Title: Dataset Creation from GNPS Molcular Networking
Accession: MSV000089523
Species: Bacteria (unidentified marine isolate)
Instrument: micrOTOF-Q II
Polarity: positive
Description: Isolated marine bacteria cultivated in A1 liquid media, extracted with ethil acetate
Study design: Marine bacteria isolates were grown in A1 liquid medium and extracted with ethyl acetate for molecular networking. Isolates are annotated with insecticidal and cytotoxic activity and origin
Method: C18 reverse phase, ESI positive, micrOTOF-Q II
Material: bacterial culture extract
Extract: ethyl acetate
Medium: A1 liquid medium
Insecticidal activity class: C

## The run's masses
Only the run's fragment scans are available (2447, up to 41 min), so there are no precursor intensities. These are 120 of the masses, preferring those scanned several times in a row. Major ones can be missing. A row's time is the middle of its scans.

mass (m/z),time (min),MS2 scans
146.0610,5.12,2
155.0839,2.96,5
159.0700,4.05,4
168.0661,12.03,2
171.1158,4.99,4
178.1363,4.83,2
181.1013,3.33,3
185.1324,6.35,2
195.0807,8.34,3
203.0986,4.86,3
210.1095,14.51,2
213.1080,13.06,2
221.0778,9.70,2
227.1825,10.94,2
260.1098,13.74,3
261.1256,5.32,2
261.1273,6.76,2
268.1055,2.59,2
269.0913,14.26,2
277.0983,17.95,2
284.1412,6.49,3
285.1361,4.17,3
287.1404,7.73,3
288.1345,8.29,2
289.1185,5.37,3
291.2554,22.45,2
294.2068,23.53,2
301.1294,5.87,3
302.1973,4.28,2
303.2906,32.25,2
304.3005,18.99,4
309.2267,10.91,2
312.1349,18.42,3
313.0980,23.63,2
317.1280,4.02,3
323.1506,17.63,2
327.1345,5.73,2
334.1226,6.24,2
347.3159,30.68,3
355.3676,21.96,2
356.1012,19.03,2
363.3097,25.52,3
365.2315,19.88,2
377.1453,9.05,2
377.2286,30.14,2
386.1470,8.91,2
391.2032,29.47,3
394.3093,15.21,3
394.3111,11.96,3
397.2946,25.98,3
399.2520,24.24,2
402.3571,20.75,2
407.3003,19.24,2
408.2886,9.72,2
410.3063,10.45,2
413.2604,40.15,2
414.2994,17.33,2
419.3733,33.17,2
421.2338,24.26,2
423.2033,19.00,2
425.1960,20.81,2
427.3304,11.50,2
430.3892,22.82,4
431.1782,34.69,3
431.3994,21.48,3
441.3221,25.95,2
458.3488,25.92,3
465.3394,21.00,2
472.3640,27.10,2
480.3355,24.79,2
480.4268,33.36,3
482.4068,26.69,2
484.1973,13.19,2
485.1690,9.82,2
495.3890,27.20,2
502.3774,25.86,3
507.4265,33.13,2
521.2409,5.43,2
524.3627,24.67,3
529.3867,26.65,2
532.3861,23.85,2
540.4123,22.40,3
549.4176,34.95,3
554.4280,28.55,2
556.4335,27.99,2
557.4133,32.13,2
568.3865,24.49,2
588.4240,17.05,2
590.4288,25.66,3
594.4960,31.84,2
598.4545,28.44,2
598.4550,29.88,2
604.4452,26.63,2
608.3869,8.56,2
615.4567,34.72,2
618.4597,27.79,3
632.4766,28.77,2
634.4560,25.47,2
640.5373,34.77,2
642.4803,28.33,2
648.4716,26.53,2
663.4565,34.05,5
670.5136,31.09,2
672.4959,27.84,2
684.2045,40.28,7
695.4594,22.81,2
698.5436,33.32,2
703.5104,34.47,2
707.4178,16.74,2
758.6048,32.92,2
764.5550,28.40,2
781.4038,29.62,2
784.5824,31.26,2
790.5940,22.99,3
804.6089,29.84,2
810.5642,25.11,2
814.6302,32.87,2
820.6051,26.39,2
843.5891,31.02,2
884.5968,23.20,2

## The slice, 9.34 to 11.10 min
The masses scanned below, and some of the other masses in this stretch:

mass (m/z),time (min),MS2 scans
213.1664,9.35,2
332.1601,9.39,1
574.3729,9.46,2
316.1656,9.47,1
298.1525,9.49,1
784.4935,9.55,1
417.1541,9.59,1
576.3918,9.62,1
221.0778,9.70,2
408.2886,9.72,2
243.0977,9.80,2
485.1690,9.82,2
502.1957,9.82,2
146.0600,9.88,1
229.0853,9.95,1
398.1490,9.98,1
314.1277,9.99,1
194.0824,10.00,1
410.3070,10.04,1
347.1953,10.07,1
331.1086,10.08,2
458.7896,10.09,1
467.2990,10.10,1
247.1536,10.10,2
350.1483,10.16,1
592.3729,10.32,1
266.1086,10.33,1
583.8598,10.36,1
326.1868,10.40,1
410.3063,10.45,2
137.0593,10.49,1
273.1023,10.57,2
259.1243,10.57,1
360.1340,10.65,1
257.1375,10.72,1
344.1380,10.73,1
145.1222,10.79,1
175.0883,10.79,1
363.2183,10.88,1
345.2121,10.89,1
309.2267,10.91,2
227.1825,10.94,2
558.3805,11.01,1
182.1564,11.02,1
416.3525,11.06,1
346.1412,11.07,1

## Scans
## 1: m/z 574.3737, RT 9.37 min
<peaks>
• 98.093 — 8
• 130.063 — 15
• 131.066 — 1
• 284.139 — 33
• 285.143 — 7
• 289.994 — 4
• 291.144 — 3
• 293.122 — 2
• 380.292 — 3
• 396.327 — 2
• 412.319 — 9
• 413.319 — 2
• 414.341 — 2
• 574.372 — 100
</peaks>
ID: Ion formula probably C33H52NO7+. A better scan would help confirm this. Confidence 0.71.
Peak assignments: m/z 574.372 C33H52NO7+ (precursor); m/z 413.319 C31H41+; m/z 412.319 C27H42NO2+; m/z 396.327 C27H42NO+; m/z 380.292 C26H38NO+; m/z 291.144 C13H23O7+; m/z 130.063 C9H8N+
Ranked candidates for C33H53NO8 [M+H-H2O]+: Edpetiline, CC1CCC2N(C1)CC1C3CC4C(CC(=O)C5CC(OC6OC(CO)C(O)C(O)C6O)CCC54C)C3CCC1C2(C)O: 11%; other: 89%

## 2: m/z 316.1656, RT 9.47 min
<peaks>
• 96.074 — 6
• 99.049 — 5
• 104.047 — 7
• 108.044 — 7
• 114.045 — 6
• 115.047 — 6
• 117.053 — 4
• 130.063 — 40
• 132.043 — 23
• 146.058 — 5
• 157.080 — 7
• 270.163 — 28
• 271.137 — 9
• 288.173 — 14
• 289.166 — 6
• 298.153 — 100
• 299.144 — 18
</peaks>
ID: C17H22N3O3+; most likely C17H21N3O3 as [M+H]+. No structure assigned. Confidence 0.98.
Peak assignments: m/z 298.153 C17H20N3O2+ loss of H2O; m/z 146.058 C9H8NO+; m/z 132.043 C8H6NO+; m/z 130.063 C9H8N+; m/z 117.053 C5H9O3+; m/z 108.044 C6H6NO+; m/z 104.047 C7H6N+
Ranked candidates for C17H21N3O3 [M+H]+: CC(C)CC1NC(=O)C2CC3(O)c4ccccc4NC3N2C1=O: 31%; other: 69%

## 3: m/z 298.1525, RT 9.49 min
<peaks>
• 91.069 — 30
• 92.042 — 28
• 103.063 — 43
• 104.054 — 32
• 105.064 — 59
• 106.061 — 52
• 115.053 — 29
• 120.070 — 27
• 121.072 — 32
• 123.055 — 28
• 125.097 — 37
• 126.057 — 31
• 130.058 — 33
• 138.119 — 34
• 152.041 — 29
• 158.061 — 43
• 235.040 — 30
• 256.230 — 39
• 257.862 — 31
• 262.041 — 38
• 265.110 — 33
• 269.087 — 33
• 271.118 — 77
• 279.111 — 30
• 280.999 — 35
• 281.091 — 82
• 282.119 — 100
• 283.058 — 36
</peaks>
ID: Ion formula probably C17H20N3O2+. Another ion of the same compound would help confirm this. Much of the strong signal is not assigned to this ion.

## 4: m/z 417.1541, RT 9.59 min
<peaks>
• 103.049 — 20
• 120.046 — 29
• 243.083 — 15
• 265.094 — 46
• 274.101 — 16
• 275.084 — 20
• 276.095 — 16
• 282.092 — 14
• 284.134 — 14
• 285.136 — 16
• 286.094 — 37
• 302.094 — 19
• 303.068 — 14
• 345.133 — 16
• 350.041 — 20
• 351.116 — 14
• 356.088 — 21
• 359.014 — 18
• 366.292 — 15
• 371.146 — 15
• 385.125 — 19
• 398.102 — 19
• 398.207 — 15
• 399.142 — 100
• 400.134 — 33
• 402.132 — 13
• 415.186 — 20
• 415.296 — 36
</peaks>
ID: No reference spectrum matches. Formula candidates: C20H22FN4O5+, score 0.64. The first would be C20H21FN4O5 as [M+H]+. Under C20H22FN4O5+: assigned product ions: 399.142 C20H20FN4O4+, 385.125 C19H18FN4O4+, 356.088 C19H15FNO5+, 282.092 C17H13FNO2+, 274.101 C19H13FN+, 120.046 C4H7FNO2+, 103.049 C3H7N2O2+. Mass differences fit H2O to 399.142, CH4O to 385.125, CH2O2 to 371.146.

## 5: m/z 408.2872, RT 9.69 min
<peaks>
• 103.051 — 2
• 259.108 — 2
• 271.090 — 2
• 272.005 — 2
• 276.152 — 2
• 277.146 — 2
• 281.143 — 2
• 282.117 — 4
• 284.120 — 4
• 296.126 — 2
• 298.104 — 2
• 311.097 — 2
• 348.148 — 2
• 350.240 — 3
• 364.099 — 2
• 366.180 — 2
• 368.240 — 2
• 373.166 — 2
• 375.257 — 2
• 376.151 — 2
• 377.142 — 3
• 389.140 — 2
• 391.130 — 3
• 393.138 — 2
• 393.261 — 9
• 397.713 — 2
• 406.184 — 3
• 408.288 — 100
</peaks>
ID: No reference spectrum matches. No confident formula.

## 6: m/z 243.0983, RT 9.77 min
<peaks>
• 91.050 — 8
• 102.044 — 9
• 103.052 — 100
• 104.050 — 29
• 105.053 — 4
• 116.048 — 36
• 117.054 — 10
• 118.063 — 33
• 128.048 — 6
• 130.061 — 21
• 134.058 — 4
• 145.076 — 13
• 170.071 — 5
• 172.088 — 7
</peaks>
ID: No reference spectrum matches. Formula candidates: C10H15N2O5+, score 0.44.

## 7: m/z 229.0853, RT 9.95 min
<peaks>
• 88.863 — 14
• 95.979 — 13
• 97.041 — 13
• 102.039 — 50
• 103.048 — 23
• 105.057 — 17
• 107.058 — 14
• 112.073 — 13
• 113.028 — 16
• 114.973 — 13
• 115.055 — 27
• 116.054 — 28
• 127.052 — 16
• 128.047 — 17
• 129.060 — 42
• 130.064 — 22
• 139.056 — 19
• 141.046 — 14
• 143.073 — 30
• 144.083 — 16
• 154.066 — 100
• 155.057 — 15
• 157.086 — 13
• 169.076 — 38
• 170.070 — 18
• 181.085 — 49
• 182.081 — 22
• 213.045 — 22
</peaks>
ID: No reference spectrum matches. No confident formula. Mass differences fit C5H8O4 to 97.041. Low-mass fragments fit 97.041 C4H5N2O+.

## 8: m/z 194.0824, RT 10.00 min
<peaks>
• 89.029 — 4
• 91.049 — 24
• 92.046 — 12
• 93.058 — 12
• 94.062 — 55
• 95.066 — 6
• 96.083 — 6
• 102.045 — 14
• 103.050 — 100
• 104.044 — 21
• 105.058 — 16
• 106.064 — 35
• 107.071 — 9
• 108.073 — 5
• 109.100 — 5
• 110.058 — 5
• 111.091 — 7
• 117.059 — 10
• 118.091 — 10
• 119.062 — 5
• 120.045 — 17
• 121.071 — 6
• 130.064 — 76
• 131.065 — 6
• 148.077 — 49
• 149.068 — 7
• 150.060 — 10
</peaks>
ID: C10H12NO3+; most likely C10H11NO3 as [M+H]+. No structure assigned.

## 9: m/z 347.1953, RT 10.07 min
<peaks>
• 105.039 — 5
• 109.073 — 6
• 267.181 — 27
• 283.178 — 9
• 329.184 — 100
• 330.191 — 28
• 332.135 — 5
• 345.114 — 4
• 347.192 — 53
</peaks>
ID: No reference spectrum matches. Formula candidates: C19H27N2O4+, score 0.70; C17H28N2NaO4+, score 0.10. The first would be C19H26N2O4 as [M+H]+. Under C19H27N2O4+: fragments: 329.184 C19H25N2O3+, 283.178 C18H23N2O+. Mass differences fit H2O to 329.184.

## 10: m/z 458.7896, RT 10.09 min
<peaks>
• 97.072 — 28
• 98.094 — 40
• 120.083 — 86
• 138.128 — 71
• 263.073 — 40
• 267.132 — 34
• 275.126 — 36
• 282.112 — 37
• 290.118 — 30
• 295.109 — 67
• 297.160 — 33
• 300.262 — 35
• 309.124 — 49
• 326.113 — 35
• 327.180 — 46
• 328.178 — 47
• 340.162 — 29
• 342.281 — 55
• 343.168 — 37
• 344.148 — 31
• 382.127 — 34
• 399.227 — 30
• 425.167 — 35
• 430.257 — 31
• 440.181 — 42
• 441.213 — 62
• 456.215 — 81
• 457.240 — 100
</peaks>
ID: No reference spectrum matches. No confident formula. Low-mass fragments fit 138.128 C9H16N+, 98.094 C6H12N+.

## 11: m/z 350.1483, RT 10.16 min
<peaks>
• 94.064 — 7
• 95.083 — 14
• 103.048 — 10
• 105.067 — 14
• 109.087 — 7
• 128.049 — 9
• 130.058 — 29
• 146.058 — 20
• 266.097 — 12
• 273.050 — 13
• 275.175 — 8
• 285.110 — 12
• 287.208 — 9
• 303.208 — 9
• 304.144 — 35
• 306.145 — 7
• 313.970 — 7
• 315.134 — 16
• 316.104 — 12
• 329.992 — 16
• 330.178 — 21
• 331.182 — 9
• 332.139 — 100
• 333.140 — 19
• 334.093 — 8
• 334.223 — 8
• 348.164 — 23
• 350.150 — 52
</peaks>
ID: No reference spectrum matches. Formula candidates: C20H20N3O3+, score 0.53. The first would be C20H19N3O3 as [M+H]+. Under C20H20N3O3+: peaks explained: 332.139 C20H18N3O2+, 316.104 C19H14N3O2+, 304.144 C19H18N3O+, 146.058 C9H8NO+, 128.049 C9H6N+, 105.067 C3H9N2O2+, 103.048 C3H7N2O2+, 94.064 C6H8N+. Mass differences fit H2O to 332.139.

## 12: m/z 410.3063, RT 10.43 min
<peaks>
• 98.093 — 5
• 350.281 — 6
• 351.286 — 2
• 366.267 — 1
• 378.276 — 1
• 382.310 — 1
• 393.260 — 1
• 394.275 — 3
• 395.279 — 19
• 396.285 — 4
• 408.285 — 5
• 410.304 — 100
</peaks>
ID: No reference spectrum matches. Formula candidates: C27H40NO2+, score 0.65. The first would be C27H39NO2 as [M+H]+. Under C27H40NO2+: assigned product ions: 394.275 C26H36NO2+, 382.310 C26H40NO+, 378.276 C26H36NO+, 350.281 C25H36N+. Mass differences fit C2H4O2 to 350.281.

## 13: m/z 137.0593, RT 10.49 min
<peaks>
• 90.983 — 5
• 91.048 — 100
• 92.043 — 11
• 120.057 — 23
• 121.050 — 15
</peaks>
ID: Ion formula probably C8H9O2+. Much of the strong signal is not assigned to this ion.

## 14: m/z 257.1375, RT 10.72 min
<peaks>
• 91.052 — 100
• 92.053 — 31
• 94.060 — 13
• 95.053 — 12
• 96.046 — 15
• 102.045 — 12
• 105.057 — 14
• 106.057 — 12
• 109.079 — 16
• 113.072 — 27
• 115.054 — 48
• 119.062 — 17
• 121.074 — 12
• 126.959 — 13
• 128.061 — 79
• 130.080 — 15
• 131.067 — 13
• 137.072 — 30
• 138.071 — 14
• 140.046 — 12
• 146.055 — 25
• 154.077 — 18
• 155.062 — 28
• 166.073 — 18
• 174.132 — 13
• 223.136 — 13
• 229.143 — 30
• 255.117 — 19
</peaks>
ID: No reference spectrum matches. No confident formula. Mass differences fit CO to 229.143, C3H9NO2 to 166.073. Low-mass fragments fit 113.072 C5H9N2O+.

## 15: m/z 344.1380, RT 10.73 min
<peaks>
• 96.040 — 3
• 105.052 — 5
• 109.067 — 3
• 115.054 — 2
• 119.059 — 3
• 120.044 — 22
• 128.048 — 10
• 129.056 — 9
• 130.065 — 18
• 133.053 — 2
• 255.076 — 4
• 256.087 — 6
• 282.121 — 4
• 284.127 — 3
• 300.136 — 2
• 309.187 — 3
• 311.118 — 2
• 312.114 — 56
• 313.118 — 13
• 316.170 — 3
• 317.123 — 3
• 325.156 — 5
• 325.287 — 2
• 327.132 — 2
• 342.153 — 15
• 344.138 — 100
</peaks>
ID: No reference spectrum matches. Formula candidates: C21H18N3O2+, score 0.11.

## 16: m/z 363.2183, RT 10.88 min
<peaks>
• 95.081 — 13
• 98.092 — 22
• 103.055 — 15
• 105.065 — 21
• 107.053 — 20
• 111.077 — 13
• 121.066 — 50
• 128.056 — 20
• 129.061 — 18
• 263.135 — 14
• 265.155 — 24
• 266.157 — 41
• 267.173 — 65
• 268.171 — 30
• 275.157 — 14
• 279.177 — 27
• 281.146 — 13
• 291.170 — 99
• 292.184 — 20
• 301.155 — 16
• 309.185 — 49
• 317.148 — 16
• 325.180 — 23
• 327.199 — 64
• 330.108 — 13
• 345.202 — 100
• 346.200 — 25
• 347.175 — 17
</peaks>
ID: [M+H]+ of C21H30O5; a weak lead is Hydrocortisone, CC12CCC(=O)C=C1CCC1C2C(O)CC2(C)C1CCC2(O)C(=O)CO or something close to it.

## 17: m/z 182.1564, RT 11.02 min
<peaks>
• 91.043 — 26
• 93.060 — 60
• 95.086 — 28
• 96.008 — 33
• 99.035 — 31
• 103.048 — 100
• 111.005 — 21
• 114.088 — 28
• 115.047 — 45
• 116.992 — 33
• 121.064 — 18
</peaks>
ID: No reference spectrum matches. No confident formula.

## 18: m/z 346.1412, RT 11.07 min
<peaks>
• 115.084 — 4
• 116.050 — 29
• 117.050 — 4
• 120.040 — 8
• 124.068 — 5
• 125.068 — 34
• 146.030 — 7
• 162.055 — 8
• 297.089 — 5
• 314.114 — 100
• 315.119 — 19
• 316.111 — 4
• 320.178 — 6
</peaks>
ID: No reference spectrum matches. Formula candidates: C17H20N3O5+, score 0.23. Mass differences fit CH4O to 314.114.

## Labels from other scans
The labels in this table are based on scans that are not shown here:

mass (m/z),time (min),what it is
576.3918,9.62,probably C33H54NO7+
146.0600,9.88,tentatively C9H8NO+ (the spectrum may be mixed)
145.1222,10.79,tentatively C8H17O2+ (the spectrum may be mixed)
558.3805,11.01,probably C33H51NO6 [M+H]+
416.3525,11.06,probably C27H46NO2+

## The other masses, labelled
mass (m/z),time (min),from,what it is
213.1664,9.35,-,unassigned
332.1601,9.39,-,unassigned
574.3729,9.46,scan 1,tentatively C33H52NO7+
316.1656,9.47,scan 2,probably C17H21N3O3 [M+H]+
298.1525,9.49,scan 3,tentatively C17H20N3O2+ (the spectrum may be mixed)
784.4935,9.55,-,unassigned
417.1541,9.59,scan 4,unassigned
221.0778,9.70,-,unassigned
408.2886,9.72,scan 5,unassigned
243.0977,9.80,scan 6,unassigned
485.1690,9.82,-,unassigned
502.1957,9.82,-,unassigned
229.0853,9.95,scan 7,unassigned
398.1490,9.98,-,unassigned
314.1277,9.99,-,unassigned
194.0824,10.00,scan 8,probably C10H11NO3 [M+H]+
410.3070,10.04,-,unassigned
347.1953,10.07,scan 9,unassigned
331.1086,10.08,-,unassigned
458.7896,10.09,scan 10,unassigned
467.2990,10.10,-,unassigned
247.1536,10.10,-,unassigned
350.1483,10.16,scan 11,unassigned
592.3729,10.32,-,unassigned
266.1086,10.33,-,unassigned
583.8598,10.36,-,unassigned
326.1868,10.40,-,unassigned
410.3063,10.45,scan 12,unassigned
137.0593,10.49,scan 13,tentatively C8H9O2+ (the spectrum may be mixed)
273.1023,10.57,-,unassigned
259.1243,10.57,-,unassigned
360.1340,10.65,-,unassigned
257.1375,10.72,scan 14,unassigned
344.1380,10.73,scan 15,unassigned
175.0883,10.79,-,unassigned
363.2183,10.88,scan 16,"tentatively Hydrocortisone or an isomer, C21H30O5 [M+H]+"
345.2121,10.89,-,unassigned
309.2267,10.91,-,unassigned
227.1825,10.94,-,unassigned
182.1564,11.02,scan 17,unassigned
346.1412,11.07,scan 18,unassigned